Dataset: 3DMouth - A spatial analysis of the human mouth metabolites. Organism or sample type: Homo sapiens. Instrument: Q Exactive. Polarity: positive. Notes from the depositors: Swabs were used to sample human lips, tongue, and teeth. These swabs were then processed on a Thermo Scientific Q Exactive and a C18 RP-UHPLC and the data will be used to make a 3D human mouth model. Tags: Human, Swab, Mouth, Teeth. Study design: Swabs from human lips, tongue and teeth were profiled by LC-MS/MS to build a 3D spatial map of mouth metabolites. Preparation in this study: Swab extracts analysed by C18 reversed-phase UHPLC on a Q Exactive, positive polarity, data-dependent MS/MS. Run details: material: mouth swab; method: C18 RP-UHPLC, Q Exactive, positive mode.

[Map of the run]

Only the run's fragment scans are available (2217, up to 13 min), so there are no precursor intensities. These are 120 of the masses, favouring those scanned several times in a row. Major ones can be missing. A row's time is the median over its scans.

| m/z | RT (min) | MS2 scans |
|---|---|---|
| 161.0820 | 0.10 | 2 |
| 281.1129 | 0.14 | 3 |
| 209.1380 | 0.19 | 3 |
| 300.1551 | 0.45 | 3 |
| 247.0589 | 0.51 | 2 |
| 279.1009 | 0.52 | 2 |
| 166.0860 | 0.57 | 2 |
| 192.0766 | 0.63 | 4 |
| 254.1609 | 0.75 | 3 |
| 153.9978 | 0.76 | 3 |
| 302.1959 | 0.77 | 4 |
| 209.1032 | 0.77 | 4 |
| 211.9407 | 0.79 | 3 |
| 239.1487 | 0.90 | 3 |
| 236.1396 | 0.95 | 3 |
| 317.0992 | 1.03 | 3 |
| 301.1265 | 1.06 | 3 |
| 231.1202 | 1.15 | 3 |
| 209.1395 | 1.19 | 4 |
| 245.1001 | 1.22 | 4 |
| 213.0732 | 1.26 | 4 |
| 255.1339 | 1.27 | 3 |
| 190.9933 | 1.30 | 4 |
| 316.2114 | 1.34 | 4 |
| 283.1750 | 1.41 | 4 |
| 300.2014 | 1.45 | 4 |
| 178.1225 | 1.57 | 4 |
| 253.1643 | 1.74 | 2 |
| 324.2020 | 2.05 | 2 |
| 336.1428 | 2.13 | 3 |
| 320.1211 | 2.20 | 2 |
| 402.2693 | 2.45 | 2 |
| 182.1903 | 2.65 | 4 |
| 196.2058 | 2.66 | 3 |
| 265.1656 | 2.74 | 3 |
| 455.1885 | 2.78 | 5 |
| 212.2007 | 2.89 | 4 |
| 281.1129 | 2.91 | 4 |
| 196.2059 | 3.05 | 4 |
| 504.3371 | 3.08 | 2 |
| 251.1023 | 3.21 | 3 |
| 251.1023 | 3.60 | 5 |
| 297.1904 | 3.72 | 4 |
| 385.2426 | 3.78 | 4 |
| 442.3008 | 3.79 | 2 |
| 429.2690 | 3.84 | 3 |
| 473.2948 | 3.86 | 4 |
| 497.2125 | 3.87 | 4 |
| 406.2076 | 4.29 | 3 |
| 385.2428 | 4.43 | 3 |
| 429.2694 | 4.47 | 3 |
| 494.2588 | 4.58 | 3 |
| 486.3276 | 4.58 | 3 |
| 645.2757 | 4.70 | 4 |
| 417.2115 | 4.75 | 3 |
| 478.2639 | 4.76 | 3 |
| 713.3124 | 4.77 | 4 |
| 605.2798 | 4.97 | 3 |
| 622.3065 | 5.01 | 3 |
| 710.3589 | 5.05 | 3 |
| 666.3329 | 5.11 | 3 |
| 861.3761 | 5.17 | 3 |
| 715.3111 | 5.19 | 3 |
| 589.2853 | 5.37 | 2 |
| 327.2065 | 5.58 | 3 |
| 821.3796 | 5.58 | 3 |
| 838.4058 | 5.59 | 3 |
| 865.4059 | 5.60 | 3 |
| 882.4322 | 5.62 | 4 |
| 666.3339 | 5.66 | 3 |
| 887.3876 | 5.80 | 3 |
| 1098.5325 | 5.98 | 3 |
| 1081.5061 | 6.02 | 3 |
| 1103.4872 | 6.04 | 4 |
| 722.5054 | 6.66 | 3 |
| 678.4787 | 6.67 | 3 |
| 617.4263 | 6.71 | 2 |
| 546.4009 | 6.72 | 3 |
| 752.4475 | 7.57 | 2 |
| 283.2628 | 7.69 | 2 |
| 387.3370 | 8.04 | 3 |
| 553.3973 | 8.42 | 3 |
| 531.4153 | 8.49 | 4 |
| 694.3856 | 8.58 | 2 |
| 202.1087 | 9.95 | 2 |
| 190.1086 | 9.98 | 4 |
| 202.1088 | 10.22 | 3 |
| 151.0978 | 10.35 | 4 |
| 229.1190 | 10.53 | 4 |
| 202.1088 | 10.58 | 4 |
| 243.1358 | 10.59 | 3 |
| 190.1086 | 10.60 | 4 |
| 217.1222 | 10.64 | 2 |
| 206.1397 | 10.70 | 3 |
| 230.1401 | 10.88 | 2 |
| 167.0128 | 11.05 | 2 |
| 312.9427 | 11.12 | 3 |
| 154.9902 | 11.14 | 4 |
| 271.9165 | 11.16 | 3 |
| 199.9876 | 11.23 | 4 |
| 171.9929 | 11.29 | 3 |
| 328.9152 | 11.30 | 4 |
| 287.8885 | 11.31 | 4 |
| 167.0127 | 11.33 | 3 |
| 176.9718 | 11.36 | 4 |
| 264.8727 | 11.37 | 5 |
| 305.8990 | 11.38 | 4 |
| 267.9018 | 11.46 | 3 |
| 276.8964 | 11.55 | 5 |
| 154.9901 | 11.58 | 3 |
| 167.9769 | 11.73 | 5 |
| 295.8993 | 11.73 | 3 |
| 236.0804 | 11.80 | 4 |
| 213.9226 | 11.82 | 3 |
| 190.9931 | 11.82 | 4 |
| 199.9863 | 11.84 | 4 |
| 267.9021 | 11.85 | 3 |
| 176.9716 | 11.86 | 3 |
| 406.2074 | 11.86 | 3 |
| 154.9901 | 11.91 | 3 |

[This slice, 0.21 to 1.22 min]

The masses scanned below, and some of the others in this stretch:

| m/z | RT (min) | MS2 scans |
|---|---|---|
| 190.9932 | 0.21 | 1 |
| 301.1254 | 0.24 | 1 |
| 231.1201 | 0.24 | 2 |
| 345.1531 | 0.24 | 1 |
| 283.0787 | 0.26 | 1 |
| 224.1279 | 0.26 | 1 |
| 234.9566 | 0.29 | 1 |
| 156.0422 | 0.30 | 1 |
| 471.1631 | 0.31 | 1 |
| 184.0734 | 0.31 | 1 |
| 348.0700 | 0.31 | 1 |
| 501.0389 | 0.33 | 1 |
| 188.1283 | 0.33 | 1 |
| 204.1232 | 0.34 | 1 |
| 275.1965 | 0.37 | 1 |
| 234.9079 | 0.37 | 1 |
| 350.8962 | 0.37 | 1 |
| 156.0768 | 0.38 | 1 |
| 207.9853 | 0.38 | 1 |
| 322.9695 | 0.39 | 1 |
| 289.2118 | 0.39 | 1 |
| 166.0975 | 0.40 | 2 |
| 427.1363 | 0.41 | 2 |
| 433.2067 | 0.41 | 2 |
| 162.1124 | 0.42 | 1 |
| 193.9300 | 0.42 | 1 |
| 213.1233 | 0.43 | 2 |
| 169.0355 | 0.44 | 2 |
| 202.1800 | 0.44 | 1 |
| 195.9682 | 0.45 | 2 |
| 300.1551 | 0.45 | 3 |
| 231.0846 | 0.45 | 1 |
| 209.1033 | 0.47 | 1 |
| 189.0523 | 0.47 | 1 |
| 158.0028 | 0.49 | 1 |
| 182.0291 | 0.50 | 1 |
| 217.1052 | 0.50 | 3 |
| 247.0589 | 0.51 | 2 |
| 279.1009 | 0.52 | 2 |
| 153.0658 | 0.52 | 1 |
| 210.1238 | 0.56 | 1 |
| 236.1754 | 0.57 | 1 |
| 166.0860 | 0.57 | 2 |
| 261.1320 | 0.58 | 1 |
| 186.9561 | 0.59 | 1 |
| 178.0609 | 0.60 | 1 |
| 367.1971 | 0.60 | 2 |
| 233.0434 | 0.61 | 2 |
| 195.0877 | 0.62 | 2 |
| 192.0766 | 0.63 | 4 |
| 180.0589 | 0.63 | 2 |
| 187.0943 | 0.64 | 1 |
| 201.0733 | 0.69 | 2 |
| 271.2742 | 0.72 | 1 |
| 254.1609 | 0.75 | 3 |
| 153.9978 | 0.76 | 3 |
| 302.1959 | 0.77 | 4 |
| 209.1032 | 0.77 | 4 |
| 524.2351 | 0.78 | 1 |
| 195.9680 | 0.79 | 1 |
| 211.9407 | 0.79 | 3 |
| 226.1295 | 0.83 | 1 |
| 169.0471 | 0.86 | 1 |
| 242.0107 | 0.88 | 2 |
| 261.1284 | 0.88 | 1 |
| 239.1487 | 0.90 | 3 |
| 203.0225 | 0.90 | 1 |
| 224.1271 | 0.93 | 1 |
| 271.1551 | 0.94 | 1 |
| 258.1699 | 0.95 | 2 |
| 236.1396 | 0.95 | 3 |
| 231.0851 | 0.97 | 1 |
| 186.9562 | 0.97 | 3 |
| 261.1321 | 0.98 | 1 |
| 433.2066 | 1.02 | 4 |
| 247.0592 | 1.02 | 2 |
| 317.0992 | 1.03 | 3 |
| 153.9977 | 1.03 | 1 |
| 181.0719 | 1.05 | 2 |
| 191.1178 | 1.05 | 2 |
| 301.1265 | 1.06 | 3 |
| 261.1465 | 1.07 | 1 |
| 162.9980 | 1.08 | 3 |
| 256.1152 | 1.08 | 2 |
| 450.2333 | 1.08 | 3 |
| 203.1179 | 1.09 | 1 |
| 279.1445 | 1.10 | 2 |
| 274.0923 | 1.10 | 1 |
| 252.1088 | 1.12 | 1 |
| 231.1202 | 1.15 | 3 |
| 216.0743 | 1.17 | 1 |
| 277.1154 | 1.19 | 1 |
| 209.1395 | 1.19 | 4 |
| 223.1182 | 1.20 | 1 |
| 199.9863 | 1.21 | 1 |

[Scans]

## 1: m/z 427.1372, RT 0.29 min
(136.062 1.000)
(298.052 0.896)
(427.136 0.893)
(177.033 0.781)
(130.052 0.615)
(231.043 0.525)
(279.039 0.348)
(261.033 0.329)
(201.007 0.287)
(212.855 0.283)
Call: Tentative composition C18H28KO9+. Another ion of the same compound would help confirm this. Some main peaks are unassigned, so the spectrum may be mixed.

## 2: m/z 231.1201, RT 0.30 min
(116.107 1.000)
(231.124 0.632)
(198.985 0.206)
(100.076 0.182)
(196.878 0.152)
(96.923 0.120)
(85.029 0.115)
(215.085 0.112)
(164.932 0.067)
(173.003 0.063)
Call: No formula scored well. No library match.

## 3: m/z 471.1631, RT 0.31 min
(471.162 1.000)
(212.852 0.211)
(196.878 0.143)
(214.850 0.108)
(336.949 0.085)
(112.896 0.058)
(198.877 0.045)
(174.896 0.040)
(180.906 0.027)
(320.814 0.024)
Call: Tentative composition C20H32KO10+. Another ion of the same compound would help confirm this.

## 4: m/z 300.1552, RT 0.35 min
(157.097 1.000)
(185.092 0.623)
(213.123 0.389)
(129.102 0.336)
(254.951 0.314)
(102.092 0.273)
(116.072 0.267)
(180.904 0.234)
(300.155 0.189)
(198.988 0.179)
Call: [M+H]+ of C13H21N3O5; a weak lead is Ser-Pro-Pro, NC(CO)C(=O)N1CCCC1C(=O)N1CCCC1C(=O)O or something close to it. A better scan would help confirm this. Estimated probability 0.54.
Peaks: 300.155 = precursor | 213.123 = C10H17N2O3+ | 185.092 = C8H13N2O3+ | 157.097 = C7H13N2O2+ | 129.102 = C6H13N2O+ | 116.072 = C5H10NO2+ | 102.092 = C5H12NO+

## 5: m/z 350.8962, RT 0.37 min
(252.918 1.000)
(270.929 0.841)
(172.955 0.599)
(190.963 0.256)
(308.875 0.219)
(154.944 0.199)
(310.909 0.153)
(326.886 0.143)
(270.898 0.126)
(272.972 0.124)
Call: Likely inorganic or metal-containing ion. Estimated probability 0.80.

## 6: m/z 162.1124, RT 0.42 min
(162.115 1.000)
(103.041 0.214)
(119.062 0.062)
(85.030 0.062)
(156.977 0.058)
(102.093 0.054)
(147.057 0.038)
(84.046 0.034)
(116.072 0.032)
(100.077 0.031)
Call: Ranked ion formulas (unconfirmed): C7H16NO3+ 0.63. If right, neutral C7H15NO3, [M+H]+. Assuming C7H16NO3+: assigned product ions: 116.072 C5H10NO2+, 103.041 C4H7O3+, 102.093 C5H12NO+, 100.077 C5H10NO+, 85.030 C4H5O2+, 84.046 C4H6NO+. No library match.

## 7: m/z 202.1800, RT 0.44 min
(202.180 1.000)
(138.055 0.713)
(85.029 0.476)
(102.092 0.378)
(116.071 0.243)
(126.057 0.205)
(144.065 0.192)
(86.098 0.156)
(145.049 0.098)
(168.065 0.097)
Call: Tentative composition C11H24NO2+.

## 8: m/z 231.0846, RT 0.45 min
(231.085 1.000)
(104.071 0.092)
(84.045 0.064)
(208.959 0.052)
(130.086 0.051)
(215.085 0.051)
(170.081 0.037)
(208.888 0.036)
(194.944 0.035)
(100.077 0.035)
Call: Tentative composition C9H12N4NaO2+. Another ion of the same compound would help confirm this.

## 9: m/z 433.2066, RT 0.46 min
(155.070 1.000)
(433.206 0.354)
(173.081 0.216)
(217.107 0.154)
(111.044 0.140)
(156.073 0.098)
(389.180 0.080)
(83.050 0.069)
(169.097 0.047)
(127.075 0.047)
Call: [M+H]+ of C20H32O10; best candidate, uncertain: 1,4,7,14,17,20-hexaoxacyclohexacosane-8,13,21,26-tetrone, O=C1CCCCC(=O)OCCOCCOC(=O)CCCCC(=O)OCCOCCO1. Estimated probability 0.67. Class: Carboxylic acids and derivatives.
Structure candidates for C20H32O10 [M+H]+, most likely first: 1,4,7,14,17,20-hexaoxacyclohexacosane-8,13,21,26-tetrone, O=C1CCCCC(=O)OCCOCCOC(=O)CCCCC(=O)OCCOCCO1 0.67 | not listed 0.33
Peaks: 433.206 = precursor | 389.180 = C18H29O9+ | 217.107 = C10H17O5+ | 173.081 = C8H13O4+ | 127.075 = C7H11O2+ | 111.044 = C6H7O2+ | 83.050 = C5H7O+

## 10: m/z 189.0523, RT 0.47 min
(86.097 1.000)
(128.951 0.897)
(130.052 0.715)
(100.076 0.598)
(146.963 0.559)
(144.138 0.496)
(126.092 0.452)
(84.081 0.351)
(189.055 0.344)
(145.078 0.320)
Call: No formula scored well. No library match.

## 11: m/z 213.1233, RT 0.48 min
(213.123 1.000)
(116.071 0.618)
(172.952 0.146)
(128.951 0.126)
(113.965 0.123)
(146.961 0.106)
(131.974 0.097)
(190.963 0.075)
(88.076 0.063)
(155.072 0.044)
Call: The ion is C10H17N2O3+. Estimated probability 0.91. Class: Carboxylic acids and derivatives. May be an in-source fragment.
Peaks: 213.123 = precursor | 116.071 = C5H10NO2+ | 88.076 = C4H10NO+

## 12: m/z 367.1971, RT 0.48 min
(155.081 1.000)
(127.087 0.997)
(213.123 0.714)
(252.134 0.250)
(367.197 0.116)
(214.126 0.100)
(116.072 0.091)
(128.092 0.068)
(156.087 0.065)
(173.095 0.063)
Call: Likely NCC(=O)N1CCCC1C(=O)N1CCCC1C(=O)N1CCCC1C(=O)O or a close isomer (C17H26N4O5, [M+H]+). Estimated probability 0.74. Class: Polypeptides.
Peaks: 367.197 = precursor | 252.134 = C12H18N3O3+ | 213.123 = C10H17N2O3+ | 127.087 = C6H11N2O+ | 116.072 = C5H10NO2+

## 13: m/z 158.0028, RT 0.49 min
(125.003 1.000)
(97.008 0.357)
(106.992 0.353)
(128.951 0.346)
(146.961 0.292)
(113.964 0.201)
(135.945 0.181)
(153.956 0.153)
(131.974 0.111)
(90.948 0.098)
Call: Likely inorganic or metal-containing ion. A better scan would help confirm this. Estimated probability 0.78.

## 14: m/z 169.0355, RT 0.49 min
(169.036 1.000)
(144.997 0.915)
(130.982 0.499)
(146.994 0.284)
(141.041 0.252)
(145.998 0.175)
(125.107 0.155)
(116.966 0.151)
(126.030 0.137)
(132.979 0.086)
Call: The ion is C5H5N4O3+. Some main peaks are unassigned, so the spectrum may be mixed.

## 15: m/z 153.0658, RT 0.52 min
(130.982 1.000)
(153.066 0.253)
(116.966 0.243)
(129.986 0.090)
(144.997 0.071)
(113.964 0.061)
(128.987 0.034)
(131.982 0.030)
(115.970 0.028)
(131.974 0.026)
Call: Likely formula C7H8N2O2 ([M+H]+, ion C7H9N2O2+). Some main peaks are unassigned, so the spectrum may be mixed.

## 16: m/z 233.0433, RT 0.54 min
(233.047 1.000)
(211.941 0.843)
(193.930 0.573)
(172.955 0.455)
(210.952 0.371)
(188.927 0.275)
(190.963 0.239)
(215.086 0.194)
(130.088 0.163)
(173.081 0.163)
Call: Likely inorganic or metal-containing ion. A better scan would help confirm this. Estimated probability 0.78.

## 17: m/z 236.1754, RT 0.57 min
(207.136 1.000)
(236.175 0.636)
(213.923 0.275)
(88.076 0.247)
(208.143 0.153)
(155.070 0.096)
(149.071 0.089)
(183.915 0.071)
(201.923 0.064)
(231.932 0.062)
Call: Mass differences fit C2H4 to 208.143. Fragments with one fitting formula: 88.076 C4H10NO+. Ranked ion formulas (unconfirmed): C13H22N3O+ 0.16. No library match.

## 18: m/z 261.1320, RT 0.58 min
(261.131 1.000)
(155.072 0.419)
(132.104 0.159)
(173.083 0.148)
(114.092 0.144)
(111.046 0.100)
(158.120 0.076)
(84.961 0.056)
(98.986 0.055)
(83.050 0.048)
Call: Fragments with one fitting formula: 158.120 C8H16NO2+, 132.104 C6H14NO2+. No formula scored well. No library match.

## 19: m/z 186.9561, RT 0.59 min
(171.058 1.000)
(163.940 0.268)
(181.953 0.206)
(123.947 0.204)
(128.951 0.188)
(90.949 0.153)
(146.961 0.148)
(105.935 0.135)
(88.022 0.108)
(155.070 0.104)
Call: Likely inorganic or metal-containing ion. Estimated probability 0.80.

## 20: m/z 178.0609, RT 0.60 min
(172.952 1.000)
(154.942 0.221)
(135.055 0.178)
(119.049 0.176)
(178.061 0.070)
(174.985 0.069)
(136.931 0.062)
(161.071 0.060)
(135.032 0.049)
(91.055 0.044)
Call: The ion is C8H8N3O2+. Some main peaks are unassigned, so the spectrum may be mixed.

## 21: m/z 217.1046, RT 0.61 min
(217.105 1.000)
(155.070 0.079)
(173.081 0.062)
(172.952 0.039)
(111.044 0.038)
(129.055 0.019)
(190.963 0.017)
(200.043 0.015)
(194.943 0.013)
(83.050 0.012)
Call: Tentative composition C9H14N4NaO+. A better scan would help confirm this.

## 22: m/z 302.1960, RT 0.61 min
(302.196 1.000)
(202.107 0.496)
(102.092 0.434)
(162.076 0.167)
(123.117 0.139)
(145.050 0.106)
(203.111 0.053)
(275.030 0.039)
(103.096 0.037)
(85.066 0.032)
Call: [M+H]+ of C15H27NO5; best candidate, uncertain: CC1(C)CC(O)CC(C)(C)N1CCOC(=O)CCC(=O)O. Estimated probability 0.52.
Structure candidates for C15H27NO5 [M+H]+, most likely first: CC1(C)CC(O)CC(C)(C)N1CCOC(=O)CCC(=O)O 0.52 | not listed 0.48
Peaks: 302.196 = precursor | 202.107 = C9H16NO4+ | 162.076 = C6H12NO4+ | 145.050 = C6H9O4+ | 123.117 = C9H15+ | 102.092 = C5H12NO+ | 85.066 = C5H9O+

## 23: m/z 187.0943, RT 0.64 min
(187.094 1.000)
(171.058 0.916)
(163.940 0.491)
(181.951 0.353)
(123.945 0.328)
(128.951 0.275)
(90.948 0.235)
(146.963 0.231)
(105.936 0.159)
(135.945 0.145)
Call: Likely inorganic or metal-containing ion. A better scan would help confirm this. Estimated probability 0.78.

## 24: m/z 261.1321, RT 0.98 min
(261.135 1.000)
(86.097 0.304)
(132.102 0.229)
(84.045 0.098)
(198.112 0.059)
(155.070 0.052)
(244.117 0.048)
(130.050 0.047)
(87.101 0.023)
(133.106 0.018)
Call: Fragments with one fitting formula: 86.097 C5H12N+, 84.045 C4H6NO+. No formula scored well. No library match.

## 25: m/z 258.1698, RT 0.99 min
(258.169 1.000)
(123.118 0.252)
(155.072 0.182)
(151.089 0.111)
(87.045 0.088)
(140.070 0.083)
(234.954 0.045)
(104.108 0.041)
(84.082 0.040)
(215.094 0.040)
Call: Tentative composition C13H24NO4+. Estimated probability 0.71.
Structure candidates for C13H23NO4 [M+H]+, most likely first: 4-oxo-4-(2,2,6,6-tetramethylpiperidin-4-yl)oxybutanoic acid, CC1(C)CC(OC(=O)CCC(=O)O)CC(C)(C)N1 0.18 | not listed 0.82
Peaks: 258.169 = precursor | 140.070 = C7H10NO2+ | 123.118 = C9H15+ | 104.108 = C5H14NO+ | 87.045 = C4H7O2+ | 84.082 = C5H10N+

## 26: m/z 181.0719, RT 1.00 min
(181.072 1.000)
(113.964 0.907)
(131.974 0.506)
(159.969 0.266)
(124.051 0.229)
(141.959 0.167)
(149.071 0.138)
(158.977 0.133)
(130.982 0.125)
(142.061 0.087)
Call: The ion is C7H9N4O2+. Some main peaks are unassigned, so the spectrum may be mixed.

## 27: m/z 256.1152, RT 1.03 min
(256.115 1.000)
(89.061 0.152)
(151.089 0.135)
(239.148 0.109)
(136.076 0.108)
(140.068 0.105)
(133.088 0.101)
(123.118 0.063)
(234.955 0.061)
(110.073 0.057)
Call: Likely formula C10H19NO5 ([M+Na]+, ion C10H19NNaO5+). A better scan would help confirm this. Estimated probability 0.85.
Peaks: 256.115 = precursor | 140.068 = C5H11NNaO2+ | 136.076 = C8H10NO+ | 123.118 = C9H15+ | 89.061 = C4H9O2+

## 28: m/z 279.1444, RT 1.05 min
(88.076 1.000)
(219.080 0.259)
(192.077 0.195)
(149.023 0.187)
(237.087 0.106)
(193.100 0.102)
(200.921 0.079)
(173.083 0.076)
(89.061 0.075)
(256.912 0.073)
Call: Likely formula C13H18N4O3 ([M+H]+, ion C13H19N4O3+). Estimated probability 0.89.
Peaks: 192.077 = C9H10N3O2+ | 173.083 = C9H9N4+ | 149.023 = C8H5O3+ | 88.076 = C4H10NO+

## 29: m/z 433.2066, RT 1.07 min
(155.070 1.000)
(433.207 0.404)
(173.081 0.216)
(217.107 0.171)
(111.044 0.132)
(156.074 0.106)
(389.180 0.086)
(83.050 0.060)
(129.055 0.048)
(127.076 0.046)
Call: [M+H]+ of C20H32O10; best candidate, uncertain: 1,4,7,14,17,20-hexaoxacyclohexacosane-8,13,21,26-tetrone, O=C1CCCCC(=O)OCCOCCOC(=O)CCCCC(=O)OCCOCCO1. Estimated probability 0.67. Class: Carboxylic acids and derivatives.
Structure candidates for C20H32O10 [M+H]+, most likely first: 1,4,7,14,17,20-hexaoxacyclohexacosane-8,13,21,26-tetrone, O=C1CCCCC(=O)OCCOCCOC(=O)CCCCC(=O)OCCOCCO1 0.67 | not listed 0.33
Peaks: 433.207 = precursor | 389.180 = C18H29O9+ | 217.107 = C10H17O5+ | 173.081 = C8H13O4+ | 129.055 = C6H9O3+ | 127.076 = C7H11O2+ | 111.044 = C6H7O2+ | 83.050 = C5H7O+

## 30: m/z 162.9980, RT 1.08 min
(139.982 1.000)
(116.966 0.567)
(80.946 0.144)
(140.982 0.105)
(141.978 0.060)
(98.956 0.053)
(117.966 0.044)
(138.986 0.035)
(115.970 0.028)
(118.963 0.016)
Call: Likely inorganic or metal-containing ion. Estimated probability 0.80.

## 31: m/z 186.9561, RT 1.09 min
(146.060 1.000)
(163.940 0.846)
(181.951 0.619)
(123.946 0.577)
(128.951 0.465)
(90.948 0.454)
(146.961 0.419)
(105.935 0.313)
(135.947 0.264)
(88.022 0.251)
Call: Likely inorganic or metal-containing ion. Estimated probability 0.80.

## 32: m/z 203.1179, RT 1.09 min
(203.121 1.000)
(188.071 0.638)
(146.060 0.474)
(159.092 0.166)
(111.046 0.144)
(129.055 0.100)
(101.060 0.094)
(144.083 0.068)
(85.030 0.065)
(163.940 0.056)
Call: The ion is C12H15N2O+. A better scan would help confirm this.

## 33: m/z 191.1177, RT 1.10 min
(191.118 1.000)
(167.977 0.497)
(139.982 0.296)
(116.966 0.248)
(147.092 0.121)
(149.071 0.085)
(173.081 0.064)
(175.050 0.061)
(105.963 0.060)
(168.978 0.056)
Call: Tentative composition C11H15N2O+. A better scan would help confirm this.

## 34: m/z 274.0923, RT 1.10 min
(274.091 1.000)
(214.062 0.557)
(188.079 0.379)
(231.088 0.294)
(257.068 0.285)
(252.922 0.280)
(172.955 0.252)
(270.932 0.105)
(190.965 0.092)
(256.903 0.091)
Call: Tentative composition C10H13N5NaO3+. Another ion of the same compound would help confirm this.

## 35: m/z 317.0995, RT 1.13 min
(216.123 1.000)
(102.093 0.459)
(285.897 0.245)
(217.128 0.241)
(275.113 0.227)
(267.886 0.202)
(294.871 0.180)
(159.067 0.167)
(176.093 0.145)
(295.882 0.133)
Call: Comes out with scan 28, and the two masses fit one molecule, C13H18N4O3, as [M+H]+ there and [M+K]+ here. From this scan alone: Fragments with one fitting formula: 102.093 C5H12NO+. No formula scored well. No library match.

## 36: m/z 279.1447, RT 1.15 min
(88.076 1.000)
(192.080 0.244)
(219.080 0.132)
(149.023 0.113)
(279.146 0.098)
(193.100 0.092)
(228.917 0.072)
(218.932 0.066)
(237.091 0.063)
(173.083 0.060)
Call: Likely formula C13H18N4O3 ([M+H]+, ion C13H19N4O3+). Estimated probability 0.89.
Peaks: 279.146 = precursor | 193.100 = C10H13N2O2+ | 173.083 = C9H9N4+ | 149.023 = C8H5O3+ | 88.076 = C4H10NO+

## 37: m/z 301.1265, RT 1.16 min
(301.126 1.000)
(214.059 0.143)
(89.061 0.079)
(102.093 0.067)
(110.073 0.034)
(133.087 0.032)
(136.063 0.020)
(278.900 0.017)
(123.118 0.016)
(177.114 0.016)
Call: Appears at about the same time as scan 28, and together they fit one molecule, C13H18N4O3, as [M+H]+ there and [M+Na]+ here. The ion is then C13H18N4NaO3+.
Peaks: 301.126 = precursor | 214.059 = C9H9N3NaO2+ | 123.118 = C9H15+ | 110.073 = C5H8N3+ | 102.093 = C5H12NO+

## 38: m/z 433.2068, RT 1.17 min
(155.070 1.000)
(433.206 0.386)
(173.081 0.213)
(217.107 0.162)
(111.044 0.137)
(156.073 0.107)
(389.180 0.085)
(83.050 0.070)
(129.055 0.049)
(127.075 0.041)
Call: [M+H]+ of C20H32O10; best candidate, uncertain: 1,4,7,14,17,20-hexaoxacyclohexacosane-8,13,21,26-tetrone, O=C1CCCCC(=O)OCCOCCOC(=O)CCCCC(=O)OCCOCCO1. Estimated probability 0.67. Class: Carboxylic acids and derivatives.
Structure candidates for C20H32O10 [M+H]+, most likely first: 1,4,7,14,17,20-hexaoxacyclohexacosane-8,13,21,26-tetrone, O=C1CCCCC(=O)OCCOCCOC(=O)CCCCC(=O)OCCOCCO1 0.67 | not listed 0.33
Peaks: 433.206 = precursor | 389.180 = C18H29O9+ | 217.107 = C10H17O5+ | 173.081 = C8H13O4+ | 129.055 = C6H9O3+ | 127.075 = C7H11O2+ | 111.044 = C6H7O2+ | 83.050 = C5H7O+

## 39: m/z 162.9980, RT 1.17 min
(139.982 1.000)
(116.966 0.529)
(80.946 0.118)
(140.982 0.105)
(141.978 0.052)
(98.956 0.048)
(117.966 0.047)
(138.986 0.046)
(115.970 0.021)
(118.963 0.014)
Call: Likely inorganic or metal-containing ion. Estimated probability 0.80.

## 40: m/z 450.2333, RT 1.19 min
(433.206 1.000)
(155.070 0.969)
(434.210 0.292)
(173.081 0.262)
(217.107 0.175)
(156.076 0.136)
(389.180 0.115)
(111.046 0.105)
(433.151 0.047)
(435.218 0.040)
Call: Likely 1,4,7,14,17,20-hexaoxacyclohexacosane-8,13,21,26-tetrone, O=C1CCCCC(=O)OCCOCCOC(=O)CCCCC(=O)OCCOCCO1 (C20H32O10, [M+NH4]+). Estimated probability 0.73. Class: Carboxylic acids and derivatives.
Structure candidates for C20H32O10 [M+NH4]+, most likely first: 1,4,7,14,17,20-hexaoxacyclohexacosane-8,13,21,26-tetrone, O=C1CCCCC(=O)OCCOCCOC(=O)CCCCC(=O)OCCOCCO1 0.73 | not listed 0.27
Peaks: 433.206 = C20H33O10+ | 389.180 = C18H29O9+ | 217.107 = C10H17O5+ | 173.081 = C8H13O4+ | 111.046 = C6H7O2+

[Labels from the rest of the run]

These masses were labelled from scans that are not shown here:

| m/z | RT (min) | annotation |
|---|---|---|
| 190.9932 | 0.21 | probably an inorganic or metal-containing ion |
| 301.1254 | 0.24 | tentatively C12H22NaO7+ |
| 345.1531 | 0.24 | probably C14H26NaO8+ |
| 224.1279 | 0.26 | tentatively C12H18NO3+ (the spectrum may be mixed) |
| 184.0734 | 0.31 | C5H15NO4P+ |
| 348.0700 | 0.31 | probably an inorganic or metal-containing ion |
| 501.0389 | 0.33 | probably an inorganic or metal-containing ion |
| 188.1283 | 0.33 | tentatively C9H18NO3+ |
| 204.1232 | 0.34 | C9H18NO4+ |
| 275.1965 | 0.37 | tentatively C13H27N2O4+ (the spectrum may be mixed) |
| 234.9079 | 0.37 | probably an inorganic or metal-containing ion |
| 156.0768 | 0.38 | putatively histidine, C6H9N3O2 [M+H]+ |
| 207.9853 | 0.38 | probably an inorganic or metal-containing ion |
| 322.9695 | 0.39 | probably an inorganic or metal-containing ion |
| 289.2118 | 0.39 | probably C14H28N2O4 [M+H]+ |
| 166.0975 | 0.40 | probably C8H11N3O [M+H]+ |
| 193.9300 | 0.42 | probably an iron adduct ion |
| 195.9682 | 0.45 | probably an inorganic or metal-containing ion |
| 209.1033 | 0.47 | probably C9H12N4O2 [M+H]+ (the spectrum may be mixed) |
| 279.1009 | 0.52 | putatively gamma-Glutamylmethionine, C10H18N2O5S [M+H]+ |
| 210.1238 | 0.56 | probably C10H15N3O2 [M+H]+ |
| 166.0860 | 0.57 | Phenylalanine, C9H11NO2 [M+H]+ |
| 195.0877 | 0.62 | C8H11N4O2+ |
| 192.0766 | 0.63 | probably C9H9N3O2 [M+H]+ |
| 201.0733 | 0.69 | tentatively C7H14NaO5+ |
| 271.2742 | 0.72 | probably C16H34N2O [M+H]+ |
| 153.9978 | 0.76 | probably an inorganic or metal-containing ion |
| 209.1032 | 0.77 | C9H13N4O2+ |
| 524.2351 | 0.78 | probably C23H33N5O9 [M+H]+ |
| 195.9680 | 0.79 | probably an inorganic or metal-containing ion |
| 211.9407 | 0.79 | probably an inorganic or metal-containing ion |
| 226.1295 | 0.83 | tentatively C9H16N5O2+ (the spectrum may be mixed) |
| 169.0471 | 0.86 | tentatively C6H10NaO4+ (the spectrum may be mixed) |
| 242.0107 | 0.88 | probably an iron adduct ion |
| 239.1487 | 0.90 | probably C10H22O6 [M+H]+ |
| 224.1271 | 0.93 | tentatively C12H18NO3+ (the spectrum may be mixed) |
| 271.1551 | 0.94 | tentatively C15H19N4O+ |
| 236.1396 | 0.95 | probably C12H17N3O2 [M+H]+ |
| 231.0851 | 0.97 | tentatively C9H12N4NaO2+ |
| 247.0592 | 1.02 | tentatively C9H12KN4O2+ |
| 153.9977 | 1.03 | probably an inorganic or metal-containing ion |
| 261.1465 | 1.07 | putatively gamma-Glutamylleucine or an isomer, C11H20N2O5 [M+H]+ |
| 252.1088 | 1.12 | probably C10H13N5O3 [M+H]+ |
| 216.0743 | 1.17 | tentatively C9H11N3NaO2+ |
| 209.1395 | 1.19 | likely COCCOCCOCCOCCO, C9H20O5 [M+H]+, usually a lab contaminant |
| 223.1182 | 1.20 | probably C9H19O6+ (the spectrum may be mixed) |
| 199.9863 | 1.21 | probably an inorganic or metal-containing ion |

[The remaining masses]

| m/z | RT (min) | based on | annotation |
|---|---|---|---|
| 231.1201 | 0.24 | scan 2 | no label |
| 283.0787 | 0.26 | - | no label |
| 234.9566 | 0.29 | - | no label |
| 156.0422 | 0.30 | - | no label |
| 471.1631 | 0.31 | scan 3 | tentatively C20H32KO10+ |
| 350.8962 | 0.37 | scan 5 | probably an inorganic or metal-containing ion |
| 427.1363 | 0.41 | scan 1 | tentatively C18H28KO9+ (the spectrum may be mixed) |
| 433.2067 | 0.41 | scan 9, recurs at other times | tentatively 1,4,7,14,17,20-hexaoxacyclohexacosane-8,13,21,26-tetrone, C20H32O10 [M+H]+, usually a lab contaminant (perhaps background, or a peak's tail) |
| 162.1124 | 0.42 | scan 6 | no label |
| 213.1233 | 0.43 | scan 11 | C10H17N2O3+ |
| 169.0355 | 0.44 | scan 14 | probably C5H5N4O3+ (the spectrum may be mixed) |
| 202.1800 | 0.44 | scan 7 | tentatively C11H24NO2+ |
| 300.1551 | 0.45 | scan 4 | tentatively Ser-Pro-Pro or an isomer, C13H21N3O5 [M+H]+ |
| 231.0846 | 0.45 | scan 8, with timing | probably [M+Na]+ of the molecule that gives 209.1033 (C9H12N4O2) |
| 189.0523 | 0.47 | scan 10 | no label |
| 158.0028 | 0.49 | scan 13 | probably an inorganic or metal-containing ion |
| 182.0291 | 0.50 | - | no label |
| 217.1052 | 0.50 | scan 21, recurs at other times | tentatively C9H14N4NaO+ (perhaps background, or a peak's tail) |
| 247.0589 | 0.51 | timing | probably [M+K]+ of the molecule that gives 209.1033 (C9H12N4O2) |
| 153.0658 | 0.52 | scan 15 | probably C7H8N2O2 [M+H]+ (the spectrum may be mixed) |
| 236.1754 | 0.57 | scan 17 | no label |
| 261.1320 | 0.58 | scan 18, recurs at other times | no label (perhaps background, or a peak's tail) |
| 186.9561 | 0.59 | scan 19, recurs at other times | probably an inorganic or metal-containing ion (perhaps background, or a peak's tail) |
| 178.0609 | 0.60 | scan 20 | probably C8H8N3O2+ (the spectrum may be mixed) |
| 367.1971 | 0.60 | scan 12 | likely NCC(=O)N1CCCC1C(=O)N1CCCC1C(=O)N1CCCC1C(=O)O or an isomer, C17H26N4O5 [M+H]+ |
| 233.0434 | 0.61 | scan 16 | probably an inorganic or metal-containing ion |
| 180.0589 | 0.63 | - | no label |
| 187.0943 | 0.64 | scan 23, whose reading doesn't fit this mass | no label |
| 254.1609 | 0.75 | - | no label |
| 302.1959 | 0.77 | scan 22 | tentatively CC1(C)CC(O)CC(C)(C)N1CCOC(=O)CCC(=O)O, C15H27NO5 [M+H]+, usually a lab contaminant |
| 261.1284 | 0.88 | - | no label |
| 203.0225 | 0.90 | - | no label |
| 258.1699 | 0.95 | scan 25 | tentatively C13H24NO4+ |
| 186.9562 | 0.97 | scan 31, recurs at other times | probably an inorganic or metal-containing ion (perhaps background, or a peak's tail) |
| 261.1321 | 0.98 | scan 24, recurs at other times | no label (perhaps background, or a peak's tail) |
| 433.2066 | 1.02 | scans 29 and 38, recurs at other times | tentatively 1,4,7,14,17,20-hexaoxacyclohexacosane-8,13,21,26-tetrone, C20H32O10 [M+H]+, usually a lab contaminant (perhaps background, or a peak's tail) |
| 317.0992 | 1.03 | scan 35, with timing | probably [M+K]+ of the molecule that gives 279.1445 (C13H18N4O3) |
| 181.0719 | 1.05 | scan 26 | probably C7H9N4O2+ (the spectrum may be mixed) |
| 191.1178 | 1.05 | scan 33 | tentatively C11H15N2O+ |
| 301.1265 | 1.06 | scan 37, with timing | probably [M+Na]+ of the molecule that gives 279.1445 (C13H18N4O3) |
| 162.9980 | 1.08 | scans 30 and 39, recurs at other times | probably an inorganic or metal-containing ion (perhaps background, or a peak's tail) |
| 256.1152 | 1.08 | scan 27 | probably C10H19NO5 [M+Na]+ |
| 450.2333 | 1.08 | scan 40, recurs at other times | likely 1,4,7,14,17,20-hexaoxacyclohexacosane-8,13,21,26-tetrone, C20H32O10 [M+NH4]+, usually a lab contaminant (perhaps background, or a peak's tail) |
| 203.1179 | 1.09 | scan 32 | probably C12H15N2O+ |
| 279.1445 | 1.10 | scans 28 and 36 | probably C13H18N4O3 [M+H]+ |
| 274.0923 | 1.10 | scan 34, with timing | probably [M+Na]+ of the molecule that gives 252.1088 (C10H13N5O3) |
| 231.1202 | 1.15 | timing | probably [M+Na]+ of the molecule that gives 209.1395 (likely COCCOCCOCCOCCO), usually a lab contaminant |
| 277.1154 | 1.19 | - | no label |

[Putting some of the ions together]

- At 0.47 min, 3 masses probably come from one molecule, C9H12N4O2: 209.1033 [M+H]+, 231.0846 [M+Na]+ and 247.0589 [M+K]+.
- At 1.10 min, 3 masses probably come from one molecule, C13H18N4O3: 279.1445 [M+H]+, 301.1265 [M+Na]+ and 317.0992 [M+K]+.
- At 1.12 min, 2 masses probably come from one molecule, C10H13N5O3: 252.1088 [M+H]+ and 274.0923 [M+Na]+.
- At 1.19 min, 2 masses probably come from one molecule, likely COCCOCCOCCOCCO (C9H20O5), usually a lab contaminant: 209.1395 [M+H]+ and 231.1202 [M+Na]+.